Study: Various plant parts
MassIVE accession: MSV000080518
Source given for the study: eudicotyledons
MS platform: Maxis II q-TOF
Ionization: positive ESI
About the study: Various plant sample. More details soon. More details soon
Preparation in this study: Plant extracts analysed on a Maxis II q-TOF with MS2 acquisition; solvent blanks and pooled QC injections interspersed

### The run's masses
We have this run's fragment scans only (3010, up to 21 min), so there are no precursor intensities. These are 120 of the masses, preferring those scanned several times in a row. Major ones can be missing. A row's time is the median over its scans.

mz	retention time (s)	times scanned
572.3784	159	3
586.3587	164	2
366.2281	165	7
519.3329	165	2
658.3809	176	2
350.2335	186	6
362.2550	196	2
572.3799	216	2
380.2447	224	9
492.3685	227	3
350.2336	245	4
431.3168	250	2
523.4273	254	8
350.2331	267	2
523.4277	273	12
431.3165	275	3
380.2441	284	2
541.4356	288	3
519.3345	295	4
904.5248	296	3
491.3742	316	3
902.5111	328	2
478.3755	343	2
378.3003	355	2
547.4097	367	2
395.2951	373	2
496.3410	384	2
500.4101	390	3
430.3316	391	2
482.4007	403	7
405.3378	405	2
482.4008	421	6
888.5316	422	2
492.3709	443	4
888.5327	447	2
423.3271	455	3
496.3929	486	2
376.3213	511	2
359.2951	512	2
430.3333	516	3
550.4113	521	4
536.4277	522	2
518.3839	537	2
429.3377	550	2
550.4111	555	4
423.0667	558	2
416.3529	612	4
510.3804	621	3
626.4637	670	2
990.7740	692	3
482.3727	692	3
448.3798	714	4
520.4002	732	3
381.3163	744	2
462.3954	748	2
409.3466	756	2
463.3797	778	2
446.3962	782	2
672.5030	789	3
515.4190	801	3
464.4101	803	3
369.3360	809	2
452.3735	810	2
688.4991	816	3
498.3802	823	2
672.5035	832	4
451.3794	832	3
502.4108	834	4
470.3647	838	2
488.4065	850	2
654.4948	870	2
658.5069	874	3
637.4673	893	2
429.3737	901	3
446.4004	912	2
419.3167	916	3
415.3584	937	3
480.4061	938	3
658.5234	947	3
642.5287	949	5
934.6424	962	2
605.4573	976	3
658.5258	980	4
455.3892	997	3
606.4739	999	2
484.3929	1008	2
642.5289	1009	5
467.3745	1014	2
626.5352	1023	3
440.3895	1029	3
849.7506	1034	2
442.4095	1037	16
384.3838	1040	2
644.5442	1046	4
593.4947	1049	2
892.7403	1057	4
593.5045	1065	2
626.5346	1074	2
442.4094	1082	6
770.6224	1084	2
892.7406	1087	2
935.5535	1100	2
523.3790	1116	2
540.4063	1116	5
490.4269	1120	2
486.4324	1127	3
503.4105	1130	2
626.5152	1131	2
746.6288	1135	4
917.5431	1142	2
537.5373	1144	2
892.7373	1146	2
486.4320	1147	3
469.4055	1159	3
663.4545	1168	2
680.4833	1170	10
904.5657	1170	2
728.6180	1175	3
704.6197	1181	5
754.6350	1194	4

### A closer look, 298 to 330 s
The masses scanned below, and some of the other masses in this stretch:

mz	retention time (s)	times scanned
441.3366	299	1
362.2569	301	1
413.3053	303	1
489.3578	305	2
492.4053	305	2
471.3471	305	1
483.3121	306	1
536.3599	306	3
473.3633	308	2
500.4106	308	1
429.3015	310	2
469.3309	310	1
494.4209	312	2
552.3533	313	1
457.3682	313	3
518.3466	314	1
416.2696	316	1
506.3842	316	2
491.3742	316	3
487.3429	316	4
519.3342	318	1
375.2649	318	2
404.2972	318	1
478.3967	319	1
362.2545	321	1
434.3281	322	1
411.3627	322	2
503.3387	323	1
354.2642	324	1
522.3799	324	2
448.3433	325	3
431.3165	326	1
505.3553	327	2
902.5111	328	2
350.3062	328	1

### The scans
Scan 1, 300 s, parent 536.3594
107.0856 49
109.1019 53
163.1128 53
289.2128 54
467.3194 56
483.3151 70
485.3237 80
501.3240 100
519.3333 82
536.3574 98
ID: Best ion formula, uncertain: C30H50NO7+.

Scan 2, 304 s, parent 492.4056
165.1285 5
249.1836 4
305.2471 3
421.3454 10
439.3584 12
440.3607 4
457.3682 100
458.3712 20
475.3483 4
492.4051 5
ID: Ion C30H54NO4+, likely [M+NH4]+ of C30H50O4; structure open. Confidence 0.88.
Ranked candidates for C30H50O4 [M+NH4]+: eichlerianic acid, C=C(C)C1CCC2(C)C(CCC3C(C4(C)CCC(C(C)(C)O)O4)CCC32C)C1(C)CCC(=O)O 0.05; Bryodulcosigenin, CC(CCC(O)C(C)(C)O)C1CCC2(C)C3CC=C4C(CCC(O)C4(C)C)C3(C)C(=O)CC12C 0.04; Soyasapogenol A, CC1(C)CC2C3=CCC4C5(C)CCC(O)C(C)(CO)C5CCC4(C)C3(C)CCC2(C)C(O)C1O 0.04; none of these 0.87
Annotated peaks: 421.3454: C30H45O+; 439.3584: C30H47O2+; 457.3682: C30H49O3+; 492.4051: precursor

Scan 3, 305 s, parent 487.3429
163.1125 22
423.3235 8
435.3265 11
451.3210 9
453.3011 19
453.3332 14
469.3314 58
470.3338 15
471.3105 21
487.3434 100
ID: Ion formula C30H47O5+; adduct and structure open. Confidence 0.95.
Annotated peaks: 163.1125: C11H15O+; 423.3235: C29H43O2+; 451.3210: C30H43O3+; 453.3011: C29H41O4+; 469.3314: C30H45O4+; 471.3105: C29H43O5+; 487.3434: precursor

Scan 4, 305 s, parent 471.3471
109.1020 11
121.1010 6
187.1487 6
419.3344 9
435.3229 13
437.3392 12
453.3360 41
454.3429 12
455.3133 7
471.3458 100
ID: Ion formula C30H47O4+; adduct and structure open. Confidence 1.00.
Ranked candidates for C30H46O4 [M+H]+: CC(=CCCC(CO)C1CCC2(C)C3=C(CCC12C)C1(C)CCC(=O)C(C)(C)C1CC3)C(=O)O 0.19; 23-Hydroxymangiferonic acid, CC(=CC(O)CC(C)C1CCC2(C)C3CCC4C(C)(C)C(=O)CCC45CC35CCC12C)C(=O)O 0.05; none of these 0.76
Annotated peaks: 109.1020: C8H13+; 187.1487: C14H19+; 453.3360: C30H45O3+; 454.3429: C30H46O3+•; 455.3133: C29H43O4+; 471.3458: precursor

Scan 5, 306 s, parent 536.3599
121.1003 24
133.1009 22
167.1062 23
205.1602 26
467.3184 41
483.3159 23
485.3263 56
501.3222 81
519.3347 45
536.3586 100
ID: Best ion formula, uncertain: C30H50NO7+.

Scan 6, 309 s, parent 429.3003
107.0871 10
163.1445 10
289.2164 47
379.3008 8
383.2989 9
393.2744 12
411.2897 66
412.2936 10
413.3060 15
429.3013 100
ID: Ion formula C27H41O4+; adduct and structure open. Confidence 0.99.
Annotated peaks: 289.2164: C19H29O2+; 411.2897: C27H39O3+; 429.3013: precursor

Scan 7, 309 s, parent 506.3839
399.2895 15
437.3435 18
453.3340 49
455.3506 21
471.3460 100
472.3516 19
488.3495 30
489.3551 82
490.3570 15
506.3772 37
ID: Best ion formula, uncertain: C30H52NO5+. Confidence 0.75.
Annotated peaks: 453.3340: C30H45O3+; 471.3460: C30H47O4+; 488.3495: C30H48O5+•; 489.3551: C30H49O5+

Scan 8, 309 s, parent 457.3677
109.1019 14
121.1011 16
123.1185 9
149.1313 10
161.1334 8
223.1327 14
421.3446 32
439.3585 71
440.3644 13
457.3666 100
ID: Ion formula C30H49O3+; adduct and structure open. Confidence 1.00.
Annotated peaks: 109.1019: C8H13+; 223.1327: C13H19O3+; 421.3446: C30H45O+; 439.3585: C30H47O2+; 457.3666: precursor

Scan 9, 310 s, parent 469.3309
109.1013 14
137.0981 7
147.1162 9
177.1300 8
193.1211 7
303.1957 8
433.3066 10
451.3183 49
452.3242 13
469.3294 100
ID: Ion formula C30H45O4+; adduct and structure open. Confidence 0.93.
Ranked candidates for C30H46O5 [M+H-H2O]+: 11-Anhydro-16-oxoalisol A, CC(CC(O)C(O)C(C)(C)O)C1=C2C=CC3C4(C)CCC(=O)C(C)(C)C4CCC3(C)C2(C)CC1=O 0.10; none of these 0.90
Annotated peaks: 109.1013: C8H13+; 303.1957: C19H27O3+; 451.3183: C30H43O3+; 469.3294: precursor

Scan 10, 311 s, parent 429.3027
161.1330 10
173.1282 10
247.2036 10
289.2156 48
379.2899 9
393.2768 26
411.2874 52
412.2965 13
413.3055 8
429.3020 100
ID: Ion formula C27H41O4+; adduct and structure open. This scan alone may not settle the call. Confidence 0.97.
Annotated peaks: 289.2156: C19H29O2+; 393.2768: C27H37O2+; 411.2874: C27H39O3+; 412.2965: C27H40O3+•; 429.3020: precursor

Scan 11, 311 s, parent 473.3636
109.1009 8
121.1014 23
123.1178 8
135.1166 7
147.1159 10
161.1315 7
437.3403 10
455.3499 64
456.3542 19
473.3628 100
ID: Ion C30H49O4+, likely [M+H]+ of C30H48O4; structure open. Confidence 0.84.
Annotated peaks: 109.1009: C8H13+; 437.3403: C30H45O2+; 455.3499: C30H47O3+; 473.3628: precursor

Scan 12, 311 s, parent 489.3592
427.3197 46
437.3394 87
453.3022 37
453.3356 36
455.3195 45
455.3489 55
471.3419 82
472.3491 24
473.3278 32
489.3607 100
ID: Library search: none. No formula scored well. Mass differences fit 2 H2O to 453.3356.

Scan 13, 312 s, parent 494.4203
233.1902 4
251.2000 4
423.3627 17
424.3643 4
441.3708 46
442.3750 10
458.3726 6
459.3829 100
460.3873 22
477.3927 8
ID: Ion C30H56NO4+, likely [M+NH4]+ of C30H52O4; structure open. Confidence 0.99.
Annotated peaks: 423.3627: C30H47O+; 441.3708: C30H49O2+; 459.3829: C30H51O3+; 477.3927: C30H53O4+

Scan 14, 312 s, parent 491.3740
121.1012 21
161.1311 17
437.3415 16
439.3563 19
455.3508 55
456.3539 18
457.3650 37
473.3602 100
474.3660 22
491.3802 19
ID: Best ion formula, uncertain: C30H51O5+. Confidence 0.76.
Annotated peaks: 437.3415: C30H45O2+; 455.3508: C30H47O3+; 473.3602: C30H49O4+

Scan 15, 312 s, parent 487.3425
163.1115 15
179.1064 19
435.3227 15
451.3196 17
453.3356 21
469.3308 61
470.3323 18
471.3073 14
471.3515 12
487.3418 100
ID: Ion formula C30H47O5+; adduct and structure open. Confidence 1.00.
Ranked candidates for C30H46O5 [M+H]+: Quillaic acid, CC1(C)CCC2(C(=O)O)C(O)CC3(C)C(=CCC4C5(C)CCC(O)C(C)(C=O)C5CCC43C)C2C1 0.19; none of these 0.81
Annotated peaks: 163.1115: C11H15O+; 179.1064: C11H15O2+; 451.3196: C30H43O3+; 469.3308: C30H45O4+; 487.3418: precursor

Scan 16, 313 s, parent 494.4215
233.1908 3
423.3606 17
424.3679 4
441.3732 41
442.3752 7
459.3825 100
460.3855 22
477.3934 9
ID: Ion formula C30H56NO4+; adduct and structure open. Confidence 1.00.
Annotated peaks: 423.3606: C30H47O+; 441.3732: C30H49O2+; 459.3825: C30H51O3+; 477.3934: C30H53O4+

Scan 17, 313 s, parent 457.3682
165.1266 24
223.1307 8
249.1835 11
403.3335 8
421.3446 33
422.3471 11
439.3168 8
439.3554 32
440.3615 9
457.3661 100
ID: Ion C30H49O3+, likely [M+H]+ of C30H48O3; structure open. Confidence 0.85.
Annotated peaks: 165.1266: C11H17O+; 249.1835: C16H25O2+; 421.3446: C30H45O+; 439.3554: C30H47O2+; 457.3661: precursor

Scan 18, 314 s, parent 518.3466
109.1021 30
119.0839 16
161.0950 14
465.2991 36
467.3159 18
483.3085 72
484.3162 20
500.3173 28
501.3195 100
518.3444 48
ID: Best ion formula, uncertain: C30H48NO6+. Confidence 0.57.
Annotated peaks: 109.1021: C8H13+; 465.2991: C30H41O4+; 483.3085: C30H43O5+; 484.3162: C30H44O5+•; 501.3195: C30H45O6+; 518.3444: precursor

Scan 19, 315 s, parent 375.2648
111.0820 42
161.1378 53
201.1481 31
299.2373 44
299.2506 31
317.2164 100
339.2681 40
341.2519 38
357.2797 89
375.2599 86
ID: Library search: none. No formula scored well.

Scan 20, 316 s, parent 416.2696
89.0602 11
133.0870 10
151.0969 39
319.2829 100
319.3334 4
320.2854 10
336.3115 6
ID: [M+NH4]+ of C18H38O7S; a weak lead is 2-[2-(2-dodecoxyethoxy)ethoxy]ethyl hydrogen sulfate, CCCCCCCCCCCCOCCOCCOCCOS(=O)(=O)O or something close to it. This scan alone may not settle the call. Confidence 0.51.
Annotated peaks: 89.0602: C4H9O2+; 151.0969: C6H15O4+; 319.2829: C18H39O4+

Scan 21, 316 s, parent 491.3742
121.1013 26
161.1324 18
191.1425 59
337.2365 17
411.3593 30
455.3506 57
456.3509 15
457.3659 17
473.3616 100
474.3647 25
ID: Best ion formula, uncertain: C30H51O5+. Confidence 0.76.
Annotated peaks: 191.1425: C13H19O+; 337.2365: C20H33O4+; 455.3506: C30H47O3+; 473.3616: C30H49O4+

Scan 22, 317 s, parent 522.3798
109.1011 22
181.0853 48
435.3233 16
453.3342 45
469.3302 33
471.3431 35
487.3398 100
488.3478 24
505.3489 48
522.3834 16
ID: Ion C30H52NO6+, likely [M+NH4]+ of C30H48O6; structure open. Confidence 0.96.
Annotated peaks: 109.1011: C8H13+; 181.0853: C10H13O3+; 469.3302: C30H45O4+; 487.3398: C30H47O5+; 488.3478: C30H48O5+•; 522.3834: precursor

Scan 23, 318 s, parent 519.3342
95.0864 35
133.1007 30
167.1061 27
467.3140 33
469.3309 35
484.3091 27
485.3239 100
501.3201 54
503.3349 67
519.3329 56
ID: Best ion formula, uncertain: C30H47O7+. This scan alone may not settle the call.

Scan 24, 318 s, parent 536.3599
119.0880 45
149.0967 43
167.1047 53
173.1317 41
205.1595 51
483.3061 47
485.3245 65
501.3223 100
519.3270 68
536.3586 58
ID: Best ion formula, uncertain: C30H50NO7+.

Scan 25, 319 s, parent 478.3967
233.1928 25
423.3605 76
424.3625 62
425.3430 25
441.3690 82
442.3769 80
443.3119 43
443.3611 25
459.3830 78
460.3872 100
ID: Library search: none. No formula scored well. Mass differences fit H2O to 460.3872.

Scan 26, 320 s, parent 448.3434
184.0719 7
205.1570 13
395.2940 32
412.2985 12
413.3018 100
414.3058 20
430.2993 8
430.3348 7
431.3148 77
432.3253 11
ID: Ion C27H46NO4+, likely [M+NH4]+ of C27H42O4; structure open.

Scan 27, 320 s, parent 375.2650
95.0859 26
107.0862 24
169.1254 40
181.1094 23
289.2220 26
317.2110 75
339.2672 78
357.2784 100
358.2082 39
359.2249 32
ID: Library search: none. No formula scored well. Small ions: 107.0862 C8H11+, 95.0859 C7H11+.

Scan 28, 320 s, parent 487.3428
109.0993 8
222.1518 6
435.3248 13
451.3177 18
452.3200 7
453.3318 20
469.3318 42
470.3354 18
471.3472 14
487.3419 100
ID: Ion formula C30H47O5+; adduct and structure open. This scan alone may not settle the call.

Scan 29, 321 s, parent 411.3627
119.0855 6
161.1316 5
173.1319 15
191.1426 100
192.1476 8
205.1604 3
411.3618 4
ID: Ion formula C29H47O+; adduct and structure open. Confidence 0.95.
Annotated peaks: 119.0855: C9H11+; 173.1319: C13H17+; 191.1426: C13H19O+; 411.3618: precursor

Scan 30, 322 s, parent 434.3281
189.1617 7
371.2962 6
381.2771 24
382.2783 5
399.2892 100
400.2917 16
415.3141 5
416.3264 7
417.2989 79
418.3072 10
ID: Ion C26H44NO4+, likely [M+NH4]+ of C26H40O4; structure open. Confidence 0.94.
Ranked candidates for C26H40O4 [M+NH4]+: CC=C1C(=O)C2C(CCC3(C)C(C(C)CCC(=O)O)CCC23)C2(C)CCC(O)CC12 0.11; CC1(C)C(=O)CCC2(C)C1CCC1(C)C2CCC2C(C(=O)CCC(=O)O)CCC21C (in silico) 0.03; none of these 0.86
Annotated peaks: 371.2962: C25H39O2+; 381.2771: C26H37O2+; 399.2892: C26H39O3+; 417.2989: C26H41O4+; 418.3072: C26H42O4+•

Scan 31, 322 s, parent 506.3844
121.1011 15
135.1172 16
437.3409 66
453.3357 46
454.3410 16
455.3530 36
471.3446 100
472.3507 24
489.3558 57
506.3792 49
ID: Best ion formula, uncertain: C30H52NO5+. Confidence 0.75.
Annotated peaks: 453.3357: C30H45O3+; 471.3446: C30H47O4+; 489.3558: C30H49O5+; 506.3792: precursor

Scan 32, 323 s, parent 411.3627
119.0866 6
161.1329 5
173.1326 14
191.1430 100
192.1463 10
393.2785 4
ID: Ion C29H47O+, likely [M+H]+ of C29H46O; structure open. Confidence 0.79.
Annotated peaks: 173.1326: C13H17+; 191.1430: C13H19O+

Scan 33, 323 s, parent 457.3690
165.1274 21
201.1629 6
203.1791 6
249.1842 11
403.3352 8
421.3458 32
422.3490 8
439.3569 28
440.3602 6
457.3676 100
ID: Ion formula C30H49O3+; adduct and structure open. Confidence 1.00.
Annotated peaks: 165.1274: C11H17O+; 201.1629: C15H21+; 203.1791: C15H23+; 249.1842: C16H25O2+; 403.3352: C30H43+; 421.3458: C30H45O+; 439.3569: C30H47O2+; 457.3676: precursor

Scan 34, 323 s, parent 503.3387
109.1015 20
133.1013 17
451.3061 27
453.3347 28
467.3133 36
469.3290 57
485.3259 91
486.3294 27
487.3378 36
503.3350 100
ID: Ion formula C30H47O6+; adduct and structure open. Confidence 0.99.
Annotated peaks: 109.1015: C8H13+; 451.3061: C26H43O6+; 467.3133: C30H43O4+; 485.3259: C30H45O5+; 503.3350: precursor

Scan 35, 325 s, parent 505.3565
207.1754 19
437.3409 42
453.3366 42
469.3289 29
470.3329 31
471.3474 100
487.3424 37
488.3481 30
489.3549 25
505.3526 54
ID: Best ion formula, uncertain: C30H49O6+.

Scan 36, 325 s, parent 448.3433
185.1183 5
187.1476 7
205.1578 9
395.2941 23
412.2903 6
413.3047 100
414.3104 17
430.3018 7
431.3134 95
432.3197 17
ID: Ion C27H46NO4+, likely [M+NH4]+ of C27H42O4; structure open. Confidence 0.97.
Annotated peaks: 187.1476: C14H19+; 205.1578: C14H21O+; 395.2941: C27H39O2+; 413.3047: C27H41O3+; 431.3134: C27H43O4+

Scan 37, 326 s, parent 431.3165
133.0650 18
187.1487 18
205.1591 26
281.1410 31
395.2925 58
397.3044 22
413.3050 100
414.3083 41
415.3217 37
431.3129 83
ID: Ion formula C27H43O4+; adduct and structure open. Confidence 0.99.
Annotated peaks: 133.0650: C9H9O+; 187.1487: C14H19+; 205.1591: C14H21O+; 395.2925: C27H39O2+; 413.3050: C27H41O3+; 431.3129: precursor

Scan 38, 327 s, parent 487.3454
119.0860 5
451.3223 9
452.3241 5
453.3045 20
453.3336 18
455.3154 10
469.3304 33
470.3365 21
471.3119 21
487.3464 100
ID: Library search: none. No formula scored well. Mass differences fit 2 H2O to 451.3223. Small ions: 119.0860 C9H11+.

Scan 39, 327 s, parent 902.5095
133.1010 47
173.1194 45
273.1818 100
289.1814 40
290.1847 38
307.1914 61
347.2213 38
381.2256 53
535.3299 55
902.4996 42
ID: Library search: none. No formula scored well.

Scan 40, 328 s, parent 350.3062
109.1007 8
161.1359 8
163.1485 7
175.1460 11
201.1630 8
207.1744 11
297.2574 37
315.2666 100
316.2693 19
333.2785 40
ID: Ion C22H40NO2+, likely [M+NH4]+ of C22H36O2; structure open. Confidence 0.94. Likely class: Steroids and steroid derivatives.
Ranked candidates for C22H36O2 [M+NH4]+: Ganaxolone, CC(=O)C1CCC2C3CCC4CC(C)(O)CCC4(C)C3CCC12C 0.19; CC(=O)C1(C)CCC2C3CCC4CC(O)CCC4(C)C3CCC21C 0.04; CC(=O)C1CCC2C1(C)CCC1C3(C)CCC(O)CC3CCC12C 0.04; CC(=O)C1C(C)CC2C3CCC4CC(O)CCC4(C)C3CCC21C 0.04; none of these 0.69
Annotated peaks: 109.1007: C8H13+; 207.1744: C14H23O+; 297.2574: C22H33+; 315.2666: C22H35O+; 333.2785: C22H37O2+

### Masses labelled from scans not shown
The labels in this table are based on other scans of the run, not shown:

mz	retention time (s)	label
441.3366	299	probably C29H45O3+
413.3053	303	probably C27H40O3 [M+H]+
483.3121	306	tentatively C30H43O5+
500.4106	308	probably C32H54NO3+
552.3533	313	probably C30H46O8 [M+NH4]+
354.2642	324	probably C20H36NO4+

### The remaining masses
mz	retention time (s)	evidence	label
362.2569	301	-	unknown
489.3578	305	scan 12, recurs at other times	unknown (perhaps background, or a peak's tail)
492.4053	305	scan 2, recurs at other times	probably C30H50O4 [M+NH4]+ (perhaps background, or a peak's tail)
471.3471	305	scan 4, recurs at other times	C30H47O4+ (perhaps background, or a peak's tail)
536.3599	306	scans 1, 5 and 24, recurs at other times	tentatively C30H50NO7+ (perhaps background, or a peak's tail)
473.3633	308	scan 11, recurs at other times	probably C30H48O4 [M+H]+ (perhaps background, or a peak's tail)
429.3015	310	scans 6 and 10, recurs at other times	C27H41O4+ (perhaps background, or a peak's tail)
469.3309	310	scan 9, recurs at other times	C30H45O4+ (perhaps background, or a peak's tail)
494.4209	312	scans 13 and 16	probably C30H52O4 [M+NH4]+
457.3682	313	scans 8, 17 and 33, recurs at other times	probably C30H48O3 [M+H]+ (perhaps background, or a peak's tail)
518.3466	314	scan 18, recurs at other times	tentatively C30H48NO6+ (perhaps background, or a peak's tail)
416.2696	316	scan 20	tentatively 2-[2-(2-dodecoxyethoxy)ethoxy]ethyl hydrogen sulfate or an isomer, C18H38O7S [M+NH4]+, usually a lab contaminant
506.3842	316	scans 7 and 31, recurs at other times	tentatively C30H52NO5+ (perhaps background, or a peak's tail)
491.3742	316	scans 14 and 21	tentatively C30H51O5+
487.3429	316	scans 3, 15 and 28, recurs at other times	C30H47O5+ (perhaps background, or a peak's tail)
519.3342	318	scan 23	tentatively C30H47O7+
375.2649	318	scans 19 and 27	unknown
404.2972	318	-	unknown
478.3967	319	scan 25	unknown
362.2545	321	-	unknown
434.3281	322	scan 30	probably C26H40O4 [M+NH4]+
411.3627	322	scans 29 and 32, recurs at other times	probably C29H46O [M+H]+ (perhaps background, or a peak's tail)
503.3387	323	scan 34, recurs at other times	C30H47O6+ (perhaps background, or a peak's tail)
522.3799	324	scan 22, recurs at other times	probably C30H48O6 [M+NH4]+ (perhaps background, or a peak's tail)
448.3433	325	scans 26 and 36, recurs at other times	probably C27H42O4 [M+NH4]+ (perhaps background, or a peak's tail)
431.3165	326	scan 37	C27H43O4+
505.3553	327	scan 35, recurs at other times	tentatively C30H49O6+ (perhaps background, or a peak's tail)
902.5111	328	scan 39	unknown
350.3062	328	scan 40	probably C22H36O2 [M+NH4]+